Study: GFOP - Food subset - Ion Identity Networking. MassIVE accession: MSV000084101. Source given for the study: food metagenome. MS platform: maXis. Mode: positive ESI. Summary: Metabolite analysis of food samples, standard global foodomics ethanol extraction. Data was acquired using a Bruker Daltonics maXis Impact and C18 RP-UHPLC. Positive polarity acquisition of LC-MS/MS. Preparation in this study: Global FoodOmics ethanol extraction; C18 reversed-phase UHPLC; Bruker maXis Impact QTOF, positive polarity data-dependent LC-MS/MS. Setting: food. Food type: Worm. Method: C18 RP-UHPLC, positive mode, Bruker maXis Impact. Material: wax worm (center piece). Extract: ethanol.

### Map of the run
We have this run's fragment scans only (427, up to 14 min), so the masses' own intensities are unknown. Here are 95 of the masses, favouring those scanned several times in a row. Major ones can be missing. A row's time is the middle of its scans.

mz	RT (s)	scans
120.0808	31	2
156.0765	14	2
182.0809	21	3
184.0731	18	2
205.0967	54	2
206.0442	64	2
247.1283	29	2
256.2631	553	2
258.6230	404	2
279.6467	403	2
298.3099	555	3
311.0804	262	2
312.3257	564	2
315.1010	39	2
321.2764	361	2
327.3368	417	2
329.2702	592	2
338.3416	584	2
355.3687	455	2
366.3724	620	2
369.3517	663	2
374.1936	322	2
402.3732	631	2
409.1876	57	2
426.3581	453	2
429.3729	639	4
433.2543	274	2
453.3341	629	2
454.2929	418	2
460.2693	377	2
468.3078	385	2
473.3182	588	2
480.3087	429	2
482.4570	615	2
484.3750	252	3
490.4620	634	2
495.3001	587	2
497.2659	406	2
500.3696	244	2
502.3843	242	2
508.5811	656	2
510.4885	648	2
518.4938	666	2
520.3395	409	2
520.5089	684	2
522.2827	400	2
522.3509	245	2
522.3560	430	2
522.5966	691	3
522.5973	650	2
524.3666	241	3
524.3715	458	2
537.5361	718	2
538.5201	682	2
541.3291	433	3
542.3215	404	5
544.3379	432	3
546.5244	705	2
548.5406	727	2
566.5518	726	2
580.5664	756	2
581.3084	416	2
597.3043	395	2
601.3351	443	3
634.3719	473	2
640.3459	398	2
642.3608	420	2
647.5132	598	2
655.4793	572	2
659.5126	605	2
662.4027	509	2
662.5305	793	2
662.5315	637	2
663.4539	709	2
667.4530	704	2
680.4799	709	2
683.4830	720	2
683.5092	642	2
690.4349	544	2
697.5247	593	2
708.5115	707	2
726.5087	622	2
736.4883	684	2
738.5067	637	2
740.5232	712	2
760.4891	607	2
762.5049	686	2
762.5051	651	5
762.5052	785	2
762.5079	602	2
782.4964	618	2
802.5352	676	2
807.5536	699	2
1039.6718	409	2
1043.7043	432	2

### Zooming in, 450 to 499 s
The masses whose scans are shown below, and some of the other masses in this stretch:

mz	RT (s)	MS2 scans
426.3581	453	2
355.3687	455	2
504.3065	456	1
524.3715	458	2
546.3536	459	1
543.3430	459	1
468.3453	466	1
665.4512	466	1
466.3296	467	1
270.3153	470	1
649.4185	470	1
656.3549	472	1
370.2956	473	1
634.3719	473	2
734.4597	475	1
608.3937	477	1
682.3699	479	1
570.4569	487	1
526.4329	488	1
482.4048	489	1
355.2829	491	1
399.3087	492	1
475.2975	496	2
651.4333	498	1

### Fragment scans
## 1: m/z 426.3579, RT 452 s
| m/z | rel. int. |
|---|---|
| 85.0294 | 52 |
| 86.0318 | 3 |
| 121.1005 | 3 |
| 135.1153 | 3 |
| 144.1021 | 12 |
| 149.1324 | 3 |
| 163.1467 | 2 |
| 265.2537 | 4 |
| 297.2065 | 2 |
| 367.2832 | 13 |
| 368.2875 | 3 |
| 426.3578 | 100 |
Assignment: Fragment formulas: 367.2832 C22H39O4+, 265.2537 C18H33O+, 144.1021 C7H14NO2+, 85.0294 C4H5O2+. acylcarnitine; CAR 18:1; C25H47NO4; [M+H]+. Double-bond position and branching are not determined.

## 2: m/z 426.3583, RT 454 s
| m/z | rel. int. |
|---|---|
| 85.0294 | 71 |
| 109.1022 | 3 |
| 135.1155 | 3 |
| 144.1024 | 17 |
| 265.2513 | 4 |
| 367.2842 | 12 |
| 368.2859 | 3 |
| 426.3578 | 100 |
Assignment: Mass differences fit C3H9N to 367.2842. The ion is C25H48NO4+. Confidence 0.98. Class: Fatty Acyls. A better scan would help confirm this.

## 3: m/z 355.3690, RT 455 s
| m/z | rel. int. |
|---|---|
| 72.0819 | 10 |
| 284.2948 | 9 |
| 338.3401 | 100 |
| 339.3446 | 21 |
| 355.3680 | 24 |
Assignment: Ion C22H47N2O+, likely [M+H]+ of C22H46N2O; structure open.

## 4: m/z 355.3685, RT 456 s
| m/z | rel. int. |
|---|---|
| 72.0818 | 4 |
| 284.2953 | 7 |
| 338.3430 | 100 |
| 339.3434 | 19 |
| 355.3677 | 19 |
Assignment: Assigned ions: 338.3430 C22H44NO+, 284.2953 C18H38NO+, 72.0818 C4H10N+. Ion C22H47N2O+, likely [M+H]+ of C22H46N2O; structure open. Confidence 0.79. Class: Fatty Acyls.
Candidates for C22H46N2O [M+H]+, with the chance of each: N-(2-aminoethyl)icosanamide, CCCCCCCCCCCCCCCCCCCC(=O)NCCN, p=0.11 | 4-amino-N-octadecylbutanamide, CCCCCCCCCCCCCCCCCCNC(=O)CCCN, p=0.08 | none of these, p=0.81

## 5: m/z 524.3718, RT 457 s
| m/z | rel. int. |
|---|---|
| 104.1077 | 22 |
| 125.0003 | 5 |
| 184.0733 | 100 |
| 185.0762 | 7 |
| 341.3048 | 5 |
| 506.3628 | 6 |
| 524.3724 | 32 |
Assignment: Assigned ions: 506.3628 C26H53NO6P+, 184.0733 C5H15NO4P+, 104.1077 C5H14NO+. LPC 18:0, C26H54NO7P, [M+H]+; lysophosphatidylcholine by its class-specific fragments.

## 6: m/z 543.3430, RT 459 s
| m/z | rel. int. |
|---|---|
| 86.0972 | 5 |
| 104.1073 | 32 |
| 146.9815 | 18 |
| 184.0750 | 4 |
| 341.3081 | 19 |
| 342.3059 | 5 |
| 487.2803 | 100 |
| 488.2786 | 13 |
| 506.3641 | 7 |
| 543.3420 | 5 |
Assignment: Mass differences fit C4H8 to 487.2803. A weak lead: LPS 18:0, C24H48NO9P, [M+NH4]+. Another ion of the same compound would help confirm this. Confidence 0.65.

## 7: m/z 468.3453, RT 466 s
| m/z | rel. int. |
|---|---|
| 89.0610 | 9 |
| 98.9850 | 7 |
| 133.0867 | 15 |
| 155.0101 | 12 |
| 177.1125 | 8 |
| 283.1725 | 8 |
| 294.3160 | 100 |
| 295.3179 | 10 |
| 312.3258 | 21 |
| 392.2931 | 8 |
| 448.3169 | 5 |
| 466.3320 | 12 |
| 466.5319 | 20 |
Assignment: Fragment formulas: 392.2931 C20H43NO4P+, 312.3258 C20H42NO+, 294.3160 C20H40N+, 155.0101 C3H8O5P+, 98.9850 H4O4P+. A weak lead: LPE O-18:0, C23H50NO6P, [M+H]+. Confidence 0.66.

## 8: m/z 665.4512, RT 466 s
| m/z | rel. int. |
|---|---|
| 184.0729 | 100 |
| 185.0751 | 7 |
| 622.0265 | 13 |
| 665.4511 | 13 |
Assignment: Tentatively CCCCCCCCCCCCCCCC(=O)OCC(COP(=O)([O-])OCC[N+](C)(C)C)OC(=O)CCCCCCCC(N)=O or a related isomer (C33H65N2O9P, [M+H]+). Confidence 0.52. Class: Glycerophospholipids.
Candidates for C33H65N2O9P [M+H]+, with the chance of each: CCCCCCCCCCCCCCCC(=O)OCC(COP(=O)([O-])OCC[N+](C)(C)C)OC(=O)CCCCCCCC(N)=O, p=0.43 | none of these, p=0.57

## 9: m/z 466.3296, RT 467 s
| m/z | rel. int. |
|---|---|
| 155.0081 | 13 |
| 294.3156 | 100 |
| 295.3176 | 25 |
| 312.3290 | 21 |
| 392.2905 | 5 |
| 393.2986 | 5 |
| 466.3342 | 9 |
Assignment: A weak lead: LPE O-18:1, C23H48NO6P, [M+H]+. Another ion of the same compound would help confirm this. Confidence 0.57.

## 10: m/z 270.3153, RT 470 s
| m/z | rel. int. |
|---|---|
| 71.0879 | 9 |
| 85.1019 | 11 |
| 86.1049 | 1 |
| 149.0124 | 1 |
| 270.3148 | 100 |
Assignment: The ion is C18H40N+.

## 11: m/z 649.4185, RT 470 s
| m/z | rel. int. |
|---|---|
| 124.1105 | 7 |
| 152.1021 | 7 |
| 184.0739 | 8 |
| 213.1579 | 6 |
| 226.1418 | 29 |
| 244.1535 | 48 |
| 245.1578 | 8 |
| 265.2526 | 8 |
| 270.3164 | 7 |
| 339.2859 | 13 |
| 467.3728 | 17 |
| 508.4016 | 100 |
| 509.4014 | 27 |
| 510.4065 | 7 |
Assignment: Mass differences fit C2H8NO4P to 508.4016. Tentative composition C32H62N2O9P+. Another ion of the same compound would help confirm this. Confidence 0.68.

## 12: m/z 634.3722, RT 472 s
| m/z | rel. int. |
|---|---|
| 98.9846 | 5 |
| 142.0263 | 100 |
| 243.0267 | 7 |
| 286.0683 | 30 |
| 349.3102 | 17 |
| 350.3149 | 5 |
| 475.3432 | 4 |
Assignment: Candidate ion formulas, none certain: C36H53NNaO7+, score 0.13.

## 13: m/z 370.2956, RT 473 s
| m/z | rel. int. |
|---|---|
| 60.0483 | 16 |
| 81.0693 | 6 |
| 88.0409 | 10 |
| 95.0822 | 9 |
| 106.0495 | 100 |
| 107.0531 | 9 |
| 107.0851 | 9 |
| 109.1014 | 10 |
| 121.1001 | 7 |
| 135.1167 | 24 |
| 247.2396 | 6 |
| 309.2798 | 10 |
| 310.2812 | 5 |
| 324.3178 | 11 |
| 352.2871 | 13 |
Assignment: Tentative composition C21H40NO4+. Another ion of the same compound would help confirm this. Confidence 0.70.

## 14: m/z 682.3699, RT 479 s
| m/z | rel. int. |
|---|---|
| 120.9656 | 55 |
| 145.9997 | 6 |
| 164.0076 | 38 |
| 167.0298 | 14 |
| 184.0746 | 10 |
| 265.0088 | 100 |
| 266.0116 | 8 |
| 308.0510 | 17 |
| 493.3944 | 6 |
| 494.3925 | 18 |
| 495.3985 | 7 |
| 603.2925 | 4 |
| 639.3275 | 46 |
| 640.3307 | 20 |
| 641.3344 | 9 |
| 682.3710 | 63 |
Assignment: Fragment formulas: 639.3275 C31H53NaO10P+, 265.0088 C6H11NaO8P+, 164.0076 C2H8NNaO4P+, 145.9997 C4H5NO3P+. Tentative composition C33H58NNaO10P+. Confidence 0.56.

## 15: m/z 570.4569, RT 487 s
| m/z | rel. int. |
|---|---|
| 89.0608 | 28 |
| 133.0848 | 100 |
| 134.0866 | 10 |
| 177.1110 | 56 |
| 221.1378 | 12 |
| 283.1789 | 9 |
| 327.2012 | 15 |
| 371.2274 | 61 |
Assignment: The ion is C29H64NO9+. A better scan would help confirm this.

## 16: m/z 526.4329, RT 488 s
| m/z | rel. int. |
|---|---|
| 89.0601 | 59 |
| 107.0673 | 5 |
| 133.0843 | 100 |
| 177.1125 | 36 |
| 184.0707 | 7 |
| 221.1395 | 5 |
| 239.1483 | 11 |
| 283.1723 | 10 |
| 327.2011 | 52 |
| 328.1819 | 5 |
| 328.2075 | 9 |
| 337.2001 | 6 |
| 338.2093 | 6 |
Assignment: Ion C27H60NO8+, likely [M+NH4]+ of C27H56O8; structure open. Confidence 0.92. Class: Organooxygen compounds. A better scan would help confirm this.
Candidates for C27H56O8 [M+NH4]+, with the chance of each: CCCCCCCCCCCCCOCCOCCOCCOCCOCCOCCOCCO, p=0.15 | CCCCCCCCCCCC(C)OCCOCCOCCOCCOCCOCCOCCO (in silico), p=0.08 | none of these, p=0.77

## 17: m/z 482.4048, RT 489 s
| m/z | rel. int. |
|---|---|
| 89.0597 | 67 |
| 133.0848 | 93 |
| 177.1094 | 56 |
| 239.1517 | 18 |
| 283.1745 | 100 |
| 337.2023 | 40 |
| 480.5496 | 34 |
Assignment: The ion is C25H56NO7+. A better scan would help confirm this.

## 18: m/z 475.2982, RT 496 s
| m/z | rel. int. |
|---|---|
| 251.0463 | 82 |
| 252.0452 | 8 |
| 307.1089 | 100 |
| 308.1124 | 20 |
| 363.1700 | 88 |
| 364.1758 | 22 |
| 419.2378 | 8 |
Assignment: Tentative composition C28H44O4P+. A better scan would help confirm this. Confidence 0.60.
Candidates for C28H43O4P [M+H]+, with the chance of each: bis(2,4-ditert-butylphenyl) hydrogen phosphate, CC(C)(C)c1ccc(OP(=O)(O)Oc2ccc(C(C)(C)C)cc2C(C)(C)C)c(C(C)(C)C)c1, p=0.29 | none of these, p=0.71

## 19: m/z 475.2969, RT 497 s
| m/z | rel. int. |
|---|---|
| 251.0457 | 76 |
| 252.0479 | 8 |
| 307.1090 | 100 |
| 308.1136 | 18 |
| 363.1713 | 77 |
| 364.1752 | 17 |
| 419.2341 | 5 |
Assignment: Assigned ions: 363.1713 C20H28O4P+, 307.1090 C16H20O4P+. Ion C28H44O4P+, likely [M+H]+ of C28H43O4P; structure open. Confidence 0.90. Class: Organic phosphoric acids and derivatives.

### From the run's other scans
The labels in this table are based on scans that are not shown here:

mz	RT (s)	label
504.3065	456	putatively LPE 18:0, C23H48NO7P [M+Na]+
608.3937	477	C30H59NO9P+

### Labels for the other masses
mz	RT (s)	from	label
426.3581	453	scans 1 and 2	CAR 18:1, C25H47NO4 [M+H]+
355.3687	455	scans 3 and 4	probably C22H46N2O [M+H]+
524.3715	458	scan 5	LPC 18:0, C26H54NO7P [M+H]+
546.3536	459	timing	probably [M+Na]+ of the molecule that gives 524.3715 (LPC 18:0)
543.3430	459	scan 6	tentatively LPS 18:0, C24H48NO9P [M+NH4]+
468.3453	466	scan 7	tentatively LPE O-18:0, C23H50NO6P [M+H]+
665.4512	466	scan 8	tentatively CCCCCCCCCCCCCCCC(=O)OCC(COP(=O)([O-])OCC[N+](C)(C)C)OC(=O)CCCCCCCC(N)=O or an isomer, C33H65N2O9P [M+H]+
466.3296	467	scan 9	tentatively LPE O-18:1, C23H48NO6P [M+H]+
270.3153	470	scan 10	probably C18H40N+
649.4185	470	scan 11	tentatively C32H62N2O9P+
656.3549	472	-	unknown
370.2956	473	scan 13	tentatively C21H40NO4+
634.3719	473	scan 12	unknown
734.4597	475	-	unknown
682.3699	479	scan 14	tentatively C33H58NNaO10P+
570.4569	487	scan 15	probably C29H64NO9+
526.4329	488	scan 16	probably C27H56O8 [M+NH4]+
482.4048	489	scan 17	probably C25H56NO7+
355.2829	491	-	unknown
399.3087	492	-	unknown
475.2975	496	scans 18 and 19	probably C28H43O4P [M+H]+
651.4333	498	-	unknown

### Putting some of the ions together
- At 458 s, 2 masses probably come from one molecule, LPC 18:0 (C26H54NO7P): 524.3715 [M+H]+ and 546.3536 [M+Na]+.